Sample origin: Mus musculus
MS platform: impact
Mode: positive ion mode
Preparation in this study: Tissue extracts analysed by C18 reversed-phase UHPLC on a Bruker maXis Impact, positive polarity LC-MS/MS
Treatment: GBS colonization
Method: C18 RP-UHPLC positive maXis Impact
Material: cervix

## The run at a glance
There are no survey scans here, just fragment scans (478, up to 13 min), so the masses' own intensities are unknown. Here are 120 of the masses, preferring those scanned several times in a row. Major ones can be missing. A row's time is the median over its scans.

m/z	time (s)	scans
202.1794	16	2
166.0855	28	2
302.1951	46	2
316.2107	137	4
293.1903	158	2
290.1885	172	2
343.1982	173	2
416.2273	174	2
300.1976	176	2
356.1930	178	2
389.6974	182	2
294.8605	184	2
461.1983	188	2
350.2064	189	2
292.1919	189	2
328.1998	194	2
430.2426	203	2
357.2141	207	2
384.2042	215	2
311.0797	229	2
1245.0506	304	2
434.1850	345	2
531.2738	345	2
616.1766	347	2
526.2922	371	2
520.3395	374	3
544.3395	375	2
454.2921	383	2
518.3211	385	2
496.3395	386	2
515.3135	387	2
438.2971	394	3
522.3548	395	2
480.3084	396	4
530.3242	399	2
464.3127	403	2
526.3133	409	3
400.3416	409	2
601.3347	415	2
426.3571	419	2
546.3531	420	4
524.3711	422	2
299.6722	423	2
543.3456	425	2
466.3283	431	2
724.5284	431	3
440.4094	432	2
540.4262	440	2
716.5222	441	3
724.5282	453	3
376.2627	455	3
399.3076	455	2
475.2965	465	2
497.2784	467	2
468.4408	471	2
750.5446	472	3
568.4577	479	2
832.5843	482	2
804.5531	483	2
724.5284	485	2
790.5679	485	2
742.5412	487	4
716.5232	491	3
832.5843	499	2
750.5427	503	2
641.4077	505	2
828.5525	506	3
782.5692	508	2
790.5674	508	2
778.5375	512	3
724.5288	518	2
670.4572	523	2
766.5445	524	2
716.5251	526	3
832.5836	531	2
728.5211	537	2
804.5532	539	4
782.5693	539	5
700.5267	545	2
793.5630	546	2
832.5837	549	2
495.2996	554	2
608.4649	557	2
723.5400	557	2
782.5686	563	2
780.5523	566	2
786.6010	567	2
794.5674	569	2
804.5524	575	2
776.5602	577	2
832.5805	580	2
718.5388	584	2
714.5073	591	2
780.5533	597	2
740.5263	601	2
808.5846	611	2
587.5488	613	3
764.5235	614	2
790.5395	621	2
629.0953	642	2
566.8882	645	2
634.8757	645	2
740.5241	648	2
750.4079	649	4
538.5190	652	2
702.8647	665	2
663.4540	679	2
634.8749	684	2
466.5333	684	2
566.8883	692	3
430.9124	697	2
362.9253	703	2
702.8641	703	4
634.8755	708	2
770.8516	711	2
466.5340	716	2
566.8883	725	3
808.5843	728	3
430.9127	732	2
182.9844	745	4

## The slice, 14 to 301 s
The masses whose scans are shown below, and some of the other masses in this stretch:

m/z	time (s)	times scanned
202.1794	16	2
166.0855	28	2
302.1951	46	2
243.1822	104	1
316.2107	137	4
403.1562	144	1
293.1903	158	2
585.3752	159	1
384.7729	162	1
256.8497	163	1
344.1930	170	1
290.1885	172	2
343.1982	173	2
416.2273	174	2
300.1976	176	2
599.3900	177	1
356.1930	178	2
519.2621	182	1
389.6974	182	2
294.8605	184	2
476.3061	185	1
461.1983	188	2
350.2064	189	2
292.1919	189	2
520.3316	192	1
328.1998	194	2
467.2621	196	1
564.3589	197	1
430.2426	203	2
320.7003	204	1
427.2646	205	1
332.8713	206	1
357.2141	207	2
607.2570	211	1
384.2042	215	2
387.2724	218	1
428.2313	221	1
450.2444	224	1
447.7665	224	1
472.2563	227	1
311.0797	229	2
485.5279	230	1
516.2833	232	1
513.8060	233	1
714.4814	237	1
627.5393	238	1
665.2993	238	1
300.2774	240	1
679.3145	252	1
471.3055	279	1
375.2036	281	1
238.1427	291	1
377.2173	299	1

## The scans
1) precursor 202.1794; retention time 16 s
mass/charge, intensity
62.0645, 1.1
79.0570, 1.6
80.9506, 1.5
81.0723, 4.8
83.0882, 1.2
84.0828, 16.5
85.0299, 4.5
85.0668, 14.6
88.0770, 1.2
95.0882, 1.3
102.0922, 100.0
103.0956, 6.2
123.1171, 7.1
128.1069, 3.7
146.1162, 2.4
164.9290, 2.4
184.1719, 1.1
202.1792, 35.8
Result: [M+H]+ of C11H23NO2; a weak lead is 4-Hydroxy-1-(2-hydroxyethyl)-2,2,6,6-tetramethylpiperidine, CC1(C)CC(O)CC(C)(C)N1CCO or something close to it. A better scan would help confirm this. (p = 0.55).
Peak formulas, by exact mass:
- 102.0922 = C5H12NO+
- 123.1171 = C9H15+
- 202.1792 = C11H24NO2+ (precursor)
Ranked candidates for C11H23NO2 [M+H]+:
- 4-Hydroxy-1-(2-hydroxyethyl)-2,2,6,6-tetramethylpiperidine, CC1(C)CC(O)CC(C)(C)N1CCO 34%
- 1-(2-hydroxyethyl)-2,2,5,5-tetramethylpiperidin-4-ol, CC1(C)CN(CCO)C(C)(C)CC1O 7%
- 1-hydroxy-2,2,6-trimethyl-6-propylpiperidin-4-ol, CCCC1(C)CC(O)CC(C)(C)N1O 3%
- 1-(2-hydroxyethyl)-2,2,5,6-tetramethylpiperidin-4-ol, CC1C(O)CC(C)(C)N(CCO)C1C 3%
- 1-(2-hydroxyethyl)-2,2,6,6-tetramethylpiperidin-3-ol, CC1(C)CCC(O)C(C)(C)N1CCO 3%
- other 50%

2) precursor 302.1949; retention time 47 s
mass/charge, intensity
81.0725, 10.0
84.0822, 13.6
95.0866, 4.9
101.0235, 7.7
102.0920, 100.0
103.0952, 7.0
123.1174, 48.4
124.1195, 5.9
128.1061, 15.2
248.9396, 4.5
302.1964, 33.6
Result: Ion C15H28NO5+, likely [M+H]+ of C15H27NO5; structure open. A better scan would help confirm this. (p = 0.71).
Peak formulas, by exact mass:
- 101.0235 = C4H5O3+
- 102.0920 = C5H12NO+
- 123.1174 = C9H15+
- 128.1061 = C7H14NO+
- 302.1964 = C15H28NO5+ (precursor)

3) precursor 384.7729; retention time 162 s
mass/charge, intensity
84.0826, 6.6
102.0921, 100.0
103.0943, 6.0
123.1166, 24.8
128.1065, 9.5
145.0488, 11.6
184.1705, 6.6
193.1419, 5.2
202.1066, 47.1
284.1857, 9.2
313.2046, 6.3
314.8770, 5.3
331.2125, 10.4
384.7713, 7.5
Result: Low-mass fragments fit 123.1166 C9H15+, 102.0921 C5H12NO+. No formula scored well. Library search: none.

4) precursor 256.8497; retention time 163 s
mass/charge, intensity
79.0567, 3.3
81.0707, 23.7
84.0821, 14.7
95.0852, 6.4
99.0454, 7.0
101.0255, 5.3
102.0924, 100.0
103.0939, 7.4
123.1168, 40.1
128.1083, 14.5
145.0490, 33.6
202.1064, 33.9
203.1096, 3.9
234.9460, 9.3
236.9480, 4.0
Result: No formula scored well. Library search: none.

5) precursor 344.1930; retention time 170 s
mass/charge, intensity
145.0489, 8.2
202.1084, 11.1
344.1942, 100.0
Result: Best ion formula, uncertain: C17H27N3NaO3+. Another ion of the same compound would help confirm this. (p = 0.71).
Peak formulas, by exact mass:
- 202.1084 = C10H15N2NaO+•
- 344.1942 = C17H27N3NaO3+ (precursor)

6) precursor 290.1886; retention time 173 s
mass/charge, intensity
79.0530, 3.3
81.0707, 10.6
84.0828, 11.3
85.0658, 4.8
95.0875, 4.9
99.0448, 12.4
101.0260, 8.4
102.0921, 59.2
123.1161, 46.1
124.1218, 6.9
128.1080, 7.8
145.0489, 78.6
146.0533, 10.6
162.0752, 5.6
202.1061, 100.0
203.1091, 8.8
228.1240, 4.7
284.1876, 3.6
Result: Low-mass fragments fit 123.1161 C9H15+, 102.0921 C5H12NO+, 99.0448 C5H7O2+, 81.0707 C6H9+. No formula scored well. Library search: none.

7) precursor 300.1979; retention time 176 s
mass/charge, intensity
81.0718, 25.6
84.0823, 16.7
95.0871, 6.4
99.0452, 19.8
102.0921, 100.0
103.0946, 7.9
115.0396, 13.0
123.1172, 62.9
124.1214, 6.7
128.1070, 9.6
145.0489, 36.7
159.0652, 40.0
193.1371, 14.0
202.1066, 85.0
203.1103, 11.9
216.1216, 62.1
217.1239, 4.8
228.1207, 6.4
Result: Reads as magnesium adduct ion (MgC12H31NO4Na+). (p = 0.56)

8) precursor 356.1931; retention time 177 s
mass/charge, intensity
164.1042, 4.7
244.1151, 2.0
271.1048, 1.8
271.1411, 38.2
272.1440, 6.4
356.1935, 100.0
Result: Ion C18H27N3NaO3+, likely [M+Na]+ of C18H27N3O3; structure open. Another ion of the same compound would help confirm this. (p = 0.71).
Peak formulas, by exact mass:
- 164.1042 = C8H15NNaO+
- 271.1048 = C13H16N2NaO3+ (loss of C5H11N)
- 271.1411 = C14H20N2NaO2+ (loss of C4H7NO)
- 356.1935 = C18H27N3NaO3+ (precursor)

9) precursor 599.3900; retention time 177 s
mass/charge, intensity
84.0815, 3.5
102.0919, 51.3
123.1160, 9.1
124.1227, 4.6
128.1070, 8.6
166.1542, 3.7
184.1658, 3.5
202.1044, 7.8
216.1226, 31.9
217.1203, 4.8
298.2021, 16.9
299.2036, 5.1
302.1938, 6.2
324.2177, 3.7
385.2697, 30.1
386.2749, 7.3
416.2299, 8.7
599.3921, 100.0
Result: Low-mass fragments fit 128.1070 C7H14NO+, 102.0919 C5H12NO+, 84.0815 C5H10N+. No formula scored well. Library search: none.

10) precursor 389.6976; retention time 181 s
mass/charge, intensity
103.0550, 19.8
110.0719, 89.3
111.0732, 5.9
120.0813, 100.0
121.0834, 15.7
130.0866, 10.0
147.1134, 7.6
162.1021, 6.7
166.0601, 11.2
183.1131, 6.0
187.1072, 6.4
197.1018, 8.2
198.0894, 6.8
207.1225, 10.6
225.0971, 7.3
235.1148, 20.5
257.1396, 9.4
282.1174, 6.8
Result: Low-mass fragments fit 162.1021 C9H12N3+, 130.0866 C6H12NO2+, 120.0813 C8H10N+, 103.0550 C8H7+. No formula scored well. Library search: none.

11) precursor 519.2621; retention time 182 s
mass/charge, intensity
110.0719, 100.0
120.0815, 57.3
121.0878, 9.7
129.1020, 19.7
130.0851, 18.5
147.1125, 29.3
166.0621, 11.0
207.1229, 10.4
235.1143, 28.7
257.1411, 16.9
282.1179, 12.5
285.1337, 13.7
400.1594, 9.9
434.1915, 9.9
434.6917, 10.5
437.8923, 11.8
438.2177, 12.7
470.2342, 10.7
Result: Low-mass fragments fit 147.1125 C6H15N2O2+, 120.0815 C8H10N+. No formula scored well. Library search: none.

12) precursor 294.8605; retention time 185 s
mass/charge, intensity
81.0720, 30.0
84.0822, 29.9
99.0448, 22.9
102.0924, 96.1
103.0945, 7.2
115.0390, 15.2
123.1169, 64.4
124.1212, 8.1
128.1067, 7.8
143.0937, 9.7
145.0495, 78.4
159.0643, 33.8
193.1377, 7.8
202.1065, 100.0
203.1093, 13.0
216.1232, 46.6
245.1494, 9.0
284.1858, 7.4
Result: No formula scored well. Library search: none.

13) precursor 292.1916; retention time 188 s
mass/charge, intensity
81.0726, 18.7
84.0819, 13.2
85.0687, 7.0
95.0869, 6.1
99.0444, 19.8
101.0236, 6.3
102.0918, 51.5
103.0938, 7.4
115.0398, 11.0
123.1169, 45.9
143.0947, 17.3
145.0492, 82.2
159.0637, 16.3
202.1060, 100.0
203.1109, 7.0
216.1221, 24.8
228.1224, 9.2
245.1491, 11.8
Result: Low-mass fragments fit 123.1169 C9H15+, 102.0918 C5H12NO+, 101.0236 C4H5O3+, 99.0444 C5H7O2+. No formula scored well. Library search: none.

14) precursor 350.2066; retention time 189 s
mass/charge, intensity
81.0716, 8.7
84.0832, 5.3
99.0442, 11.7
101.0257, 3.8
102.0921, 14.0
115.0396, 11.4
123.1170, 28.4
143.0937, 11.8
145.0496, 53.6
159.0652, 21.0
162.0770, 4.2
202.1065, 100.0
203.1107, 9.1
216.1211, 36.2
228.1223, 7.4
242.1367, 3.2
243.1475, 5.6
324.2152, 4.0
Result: Ion C18H28N3O4+, likely [M+H]+ of C18H27N3O4; structure open. A better scan would help confirm this. (p = 0.74).
Peak formulas, by exact mass:
- 99.0442 = C5H7O2+
- 102.0921 = C5H12NO+
- 115.0396 = C5H7O3+
- 123.1170 = C9H15+
- 145.0496 = C6H9O4+
- 159.0652 = C7H11O4+
- 162.0770 = C6H12NO4+
- 202.1065 = C9H16NO4+
- 228.1223 = C11H18NO4+
Ranked candidates for C18H27N3O4 [M+H]+:
- Leu-Ala-Phe, CC(C)CC(N)C(=O)NC(C)C(=O)NC(Cc1ccccc1)C(=O)O 6%
- Phe-Ala-Ile, CCC(C)C(NC(=O)C(C)NC(=O)C(N)Cc1ccccc1)C(=O)O 6%
- Phe-Ile-Ala, CCC(C)C(NC(=O)C(N)Cc1ccccc1)C(=O)NC(C)C(=O)O 4%
- Ala-Phe-Leu, CC(C)CC(NC(=O)C(Cc1ccccc1)NC(=O)C(C)N)C(=O)O 4%
- Phe-Leu-Ala, CC(C)CC(NC(=O)C(N)Cc1ccccc1)C(=O)NC(C)C(=O)O 4%
- other 76%

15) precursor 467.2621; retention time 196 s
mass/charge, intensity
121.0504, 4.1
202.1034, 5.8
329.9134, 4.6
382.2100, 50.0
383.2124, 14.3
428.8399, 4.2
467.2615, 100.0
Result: Best ion formula, uncertain: C24H36N4NaO4+. (p = 0.56).
Peak formulas, by exact mass:
- 382.2100 = C20H29N3NaO3+ (loss of C4H7NO)
- 467.2615 = C24H36N4NaO4+ (precursor)
Ranked candidates for C24H36N4O4 [M+Na]+:
- CCCNC(=O)N(C)CC1Oc2ncc(C3=CCCC3)cc2C(=O)N(C(C)CO)CC1C 7%
- CC(C)NC(=O)N1CCC(CC(=O)O)C(CCN2CC3CC(C2)c2cccc(=O)n2C3)C1 4%
- other 89%

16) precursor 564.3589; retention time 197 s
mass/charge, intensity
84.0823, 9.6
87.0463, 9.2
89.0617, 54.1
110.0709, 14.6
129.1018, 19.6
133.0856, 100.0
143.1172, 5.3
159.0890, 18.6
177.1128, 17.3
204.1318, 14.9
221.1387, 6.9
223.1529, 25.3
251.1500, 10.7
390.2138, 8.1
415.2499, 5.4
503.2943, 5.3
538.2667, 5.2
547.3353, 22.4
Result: [M+NH4]+ of C24H50O13, probably dodecaethylene glycol, OCCOCCOCCOCCOCCOCCOCCOCCOCCOCCOCCOCCO. (p = 0.74). Likely class: Organooxygen compounds. A better scan would help confirm this.
Peak formulas, by exact mass:
- 133.0856 = C6H13O3+ (*CCOCCOCCO)
- 177.1128 = C8H17O4+ (*CCOCCOCCOCCO)
- 221.1387 = C10H21O5+ (*CCOCCOCCOCCOCCO)
- 223.1529 = C10H23O5+ (*CCOCCOCCOCCOCCO)
- 251.1500 = C11H23O6+ (*COCCOCCOCCOCCOCCO)
Ranked candidates for C24H50O13 [M+NH4]+:
- dodecaethylene glycol, OCCOCCOCCOCCOCCOCCOCCOCCOCCOCCOCCOCCO 74%
- other 26%

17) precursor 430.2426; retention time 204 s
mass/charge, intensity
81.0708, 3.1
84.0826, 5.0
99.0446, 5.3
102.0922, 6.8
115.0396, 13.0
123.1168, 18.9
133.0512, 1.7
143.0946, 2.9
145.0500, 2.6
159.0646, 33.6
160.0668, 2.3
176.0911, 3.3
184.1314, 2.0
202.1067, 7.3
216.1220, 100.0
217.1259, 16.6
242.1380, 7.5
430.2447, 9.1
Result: [M+H]+ of C21H35NO8, probably COC(=O)CCC(=O)OCCN1C(C)(C)CC(OC(=O)CCC(=O)OC)CC1(C)C. (p = 0.78). Likely class: Carboxylic acids and derivatives.
Peak formulas, by exact mass:
- 99.0446 = C5H7O2+
- 102.0922 = C5H12NO+
- 115.0396 = C5H7O3+ (*C(=O)CCC(=O)OC)
- 123.1168 = C9H15+
- 159.0646 = C7H11O4+ (*CCOC(=O)CCC(=O)OC)
- 202.1067 = C9H16NO4+
- 216.1220 = C10H18NO4+
- 242.1380 = C12H20NO4+
- 430.2447 = C21H36NO8+ (precursor)
Ranked candidates for C21H35NO8 [M+H]+:
- COC(=O)CCC(=O)OCCN1C(C)(C)CC(OC(=O)CCC(=O)OC)CC1(C)C 78%
- other 22%

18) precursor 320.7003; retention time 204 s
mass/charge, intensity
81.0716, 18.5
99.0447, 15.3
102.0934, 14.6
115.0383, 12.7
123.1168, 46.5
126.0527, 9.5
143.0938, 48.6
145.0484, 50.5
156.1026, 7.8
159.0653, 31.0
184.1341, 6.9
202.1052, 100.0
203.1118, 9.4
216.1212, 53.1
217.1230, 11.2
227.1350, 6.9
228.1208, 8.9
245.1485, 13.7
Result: Low-mass fragments fit 115.0383 C5H7O3+, 99.0447 C5H7O2+. No formula scored well. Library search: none.

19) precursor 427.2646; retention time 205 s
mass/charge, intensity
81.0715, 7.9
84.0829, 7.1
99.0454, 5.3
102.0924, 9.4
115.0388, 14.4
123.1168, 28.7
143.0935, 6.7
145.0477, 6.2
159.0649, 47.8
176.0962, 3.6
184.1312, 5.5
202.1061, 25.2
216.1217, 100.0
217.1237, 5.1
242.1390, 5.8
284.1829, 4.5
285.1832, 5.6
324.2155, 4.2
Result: Low-mass fragments fit 123.1168 C9H15+, 115.0388 C5H7O3+. No formula scored well. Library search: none.

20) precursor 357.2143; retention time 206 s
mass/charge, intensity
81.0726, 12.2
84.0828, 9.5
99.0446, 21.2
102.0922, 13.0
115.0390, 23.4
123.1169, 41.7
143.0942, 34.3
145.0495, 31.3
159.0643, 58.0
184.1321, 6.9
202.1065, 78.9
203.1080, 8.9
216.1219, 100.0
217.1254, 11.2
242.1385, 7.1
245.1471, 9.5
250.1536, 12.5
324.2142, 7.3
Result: Reads as magnesium adduct ion (MgC17H34N2O2Cl+). (p = 0.51)

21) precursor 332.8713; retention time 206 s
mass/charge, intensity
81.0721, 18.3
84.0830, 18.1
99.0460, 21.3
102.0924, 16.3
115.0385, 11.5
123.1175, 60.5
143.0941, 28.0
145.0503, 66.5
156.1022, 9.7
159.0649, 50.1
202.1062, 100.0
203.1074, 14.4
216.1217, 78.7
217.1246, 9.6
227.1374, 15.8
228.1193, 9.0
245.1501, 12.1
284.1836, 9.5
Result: Low-mass fragments fit 123.1175 C9H15+, 115.0385 C5H7O3+. No formula scored well. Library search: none.

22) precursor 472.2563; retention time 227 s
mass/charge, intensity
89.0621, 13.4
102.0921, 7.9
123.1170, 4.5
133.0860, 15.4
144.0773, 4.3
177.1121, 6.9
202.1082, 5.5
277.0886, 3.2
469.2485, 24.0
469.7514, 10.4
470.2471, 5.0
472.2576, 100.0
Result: Low-mass fragments fit 133.0860 C6H13O3+, 123.1170 C9H15+, 102.0921 C5H12NO+. No formula scored well. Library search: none.

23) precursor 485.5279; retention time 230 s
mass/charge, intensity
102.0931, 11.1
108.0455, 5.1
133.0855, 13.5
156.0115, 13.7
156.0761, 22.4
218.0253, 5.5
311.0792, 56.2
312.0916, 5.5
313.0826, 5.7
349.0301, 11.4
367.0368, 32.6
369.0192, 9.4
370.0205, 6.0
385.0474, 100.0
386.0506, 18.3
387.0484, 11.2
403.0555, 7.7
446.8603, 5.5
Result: Reads as inorganic or metal-containing ion. A better scan would help confirm this. (p = 0.58)

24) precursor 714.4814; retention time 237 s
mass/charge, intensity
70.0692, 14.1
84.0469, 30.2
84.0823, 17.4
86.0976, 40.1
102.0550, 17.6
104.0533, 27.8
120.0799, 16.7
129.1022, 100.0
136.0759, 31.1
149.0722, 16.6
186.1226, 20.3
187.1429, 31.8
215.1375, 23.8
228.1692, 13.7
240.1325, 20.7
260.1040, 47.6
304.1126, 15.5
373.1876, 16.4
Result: Low-mass fragments fit 136.0759 C8H10NO+, 129.1022 C6H13N2O+, 102.0550 C4H8NO2+. No formula scored well. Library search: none.

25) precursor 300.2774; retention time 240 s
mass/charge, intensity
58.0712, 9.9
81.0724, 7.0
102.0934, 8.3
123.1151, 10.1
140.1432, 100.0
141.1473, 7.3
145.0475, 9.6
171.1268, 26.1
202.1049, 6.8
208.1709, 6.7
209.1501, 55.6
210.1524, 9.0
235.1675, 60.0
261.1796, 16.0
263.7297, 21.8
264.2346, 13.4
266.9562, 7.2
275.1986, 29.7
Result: No formula scored well. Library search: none.

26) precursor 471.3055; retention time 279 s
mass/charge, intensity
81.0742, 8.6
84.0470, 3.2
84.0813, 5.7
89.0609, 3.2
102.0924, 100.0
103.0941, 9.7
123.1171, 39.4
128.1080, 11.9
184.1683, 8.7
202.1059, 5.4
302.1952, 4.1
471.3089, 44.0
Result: Best ion formula, uncertain: C24H43N2O7+. A better scan would help confirm this.

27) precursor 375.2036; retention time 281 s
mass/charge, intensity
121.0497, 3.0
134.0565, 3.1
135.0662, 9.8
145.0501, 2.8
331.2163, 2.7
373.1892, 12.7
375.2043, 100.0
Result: Ion formula C22H28N2NaO2+; adduct and structure open. Another ion of the same compound would help confirm this.

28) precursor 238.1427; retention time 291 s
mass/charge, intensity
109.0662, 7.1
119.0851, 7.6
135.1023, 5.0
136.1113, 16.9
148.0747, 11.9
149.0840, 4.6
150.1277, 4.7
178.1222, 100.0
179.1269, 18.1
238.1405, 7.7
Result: Ion C13H20NO3+, likely [M+H]+ of C13H19NO3; structure open. (p = 0.85).
Peak formulas, by exact mass:
- 119.0851 = C9H11+
- 135.1023 = C6H15O3+
- 136.1113 = C9H14N+
- 148.0747 = C9H10NO+ (loss of C4H10O2)
- 150.1277 = C10H16N+ (loss of C3H4O3)
- 178.1222 = C11H16NO+ (loss of C2H4O2)

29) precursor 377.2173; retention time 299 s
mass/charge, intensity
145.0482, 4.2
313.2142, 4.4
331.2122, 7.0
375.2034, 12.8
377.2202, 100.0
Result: Best ion formula, uncertain: C22H30N2NaO2+. A better scan would help confirm this.

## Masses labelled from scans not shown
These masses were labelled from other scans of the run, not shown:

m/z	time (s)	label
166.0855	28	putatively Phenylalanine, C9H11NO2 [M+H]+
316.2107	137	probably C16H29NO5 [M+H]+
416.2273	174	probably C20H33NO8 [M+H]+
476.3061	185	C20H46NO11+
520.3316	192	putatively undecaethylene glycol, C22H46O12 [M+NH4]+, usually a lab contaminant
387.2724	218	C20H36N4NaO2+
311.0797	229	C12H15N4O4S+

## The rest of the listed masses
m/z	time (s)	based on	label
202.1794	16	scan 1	tentatively 4-Hydroxy-1-(2-hydroxyethyl)-2,2,6,6-tetramethylpiperidine or an isomer, C11H23NO2 [M+H]+, usually a lab contaminant
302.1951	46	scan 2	probably C15H27NO5 [M+H]+
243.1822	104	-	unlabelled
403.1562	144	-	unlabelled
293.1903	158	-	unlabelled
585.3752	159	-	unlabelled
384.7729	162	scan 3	unlabelled
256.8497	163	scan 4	unlabelled
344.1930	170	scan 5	tentatively C17H27N3NaO3+
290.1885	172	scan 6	unlabelled
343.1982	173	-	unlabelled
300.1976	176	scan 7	probably a magnesium adduct ion
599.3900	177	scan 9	unlabelled
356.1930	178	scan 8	probably C18H27N3O3 [M+Na]+
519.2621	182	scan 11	unlabelled
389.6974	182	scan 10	unlabelled
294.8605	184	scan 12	unlabelled
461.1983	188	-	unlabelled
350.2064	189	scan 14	probably C18H27N3O4 [M+H]+
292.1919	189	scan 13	unlabelled
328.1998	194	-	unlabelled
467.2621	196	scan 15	tentatively C24H36N4NaO4+
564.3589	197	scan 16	likely dodecaethylene glycol, C24H50O13 [M+NH4]+, usually a lab contaminant
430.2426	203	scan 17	likely COC(=O)CCC(=O)OCCN1C(C)(C)CC(OC(=O)CCC(=O)OC)CC1(C)C, C21H35NO8 [M+H]+, usually a lab contaminant
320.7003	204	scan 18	unlabelled
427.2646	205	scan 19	unlabelled
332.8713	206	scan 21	unlabelled
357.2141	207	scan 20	probably a magnesium adduct ion
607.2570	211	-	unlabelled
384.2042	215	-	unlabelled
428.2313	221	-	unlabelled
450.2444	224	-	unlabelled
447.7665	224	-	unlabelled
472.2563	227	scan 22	unlabelled
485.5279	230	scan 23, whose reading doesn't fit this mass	unlabelled
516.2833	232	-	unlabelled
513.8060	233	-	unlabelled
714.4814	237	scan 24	unlabelled
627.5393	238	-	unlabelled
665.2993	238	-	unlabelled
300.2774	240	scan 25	unlabelled
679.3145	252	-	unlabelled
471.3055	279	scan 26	tentatively C24H43N2O7+
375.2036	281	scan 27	probably C22H28N2NaO2+
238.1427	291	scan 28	probably C13H19NO3 [M+H]+
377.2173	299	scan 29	tentatively C22H30N2NaO2+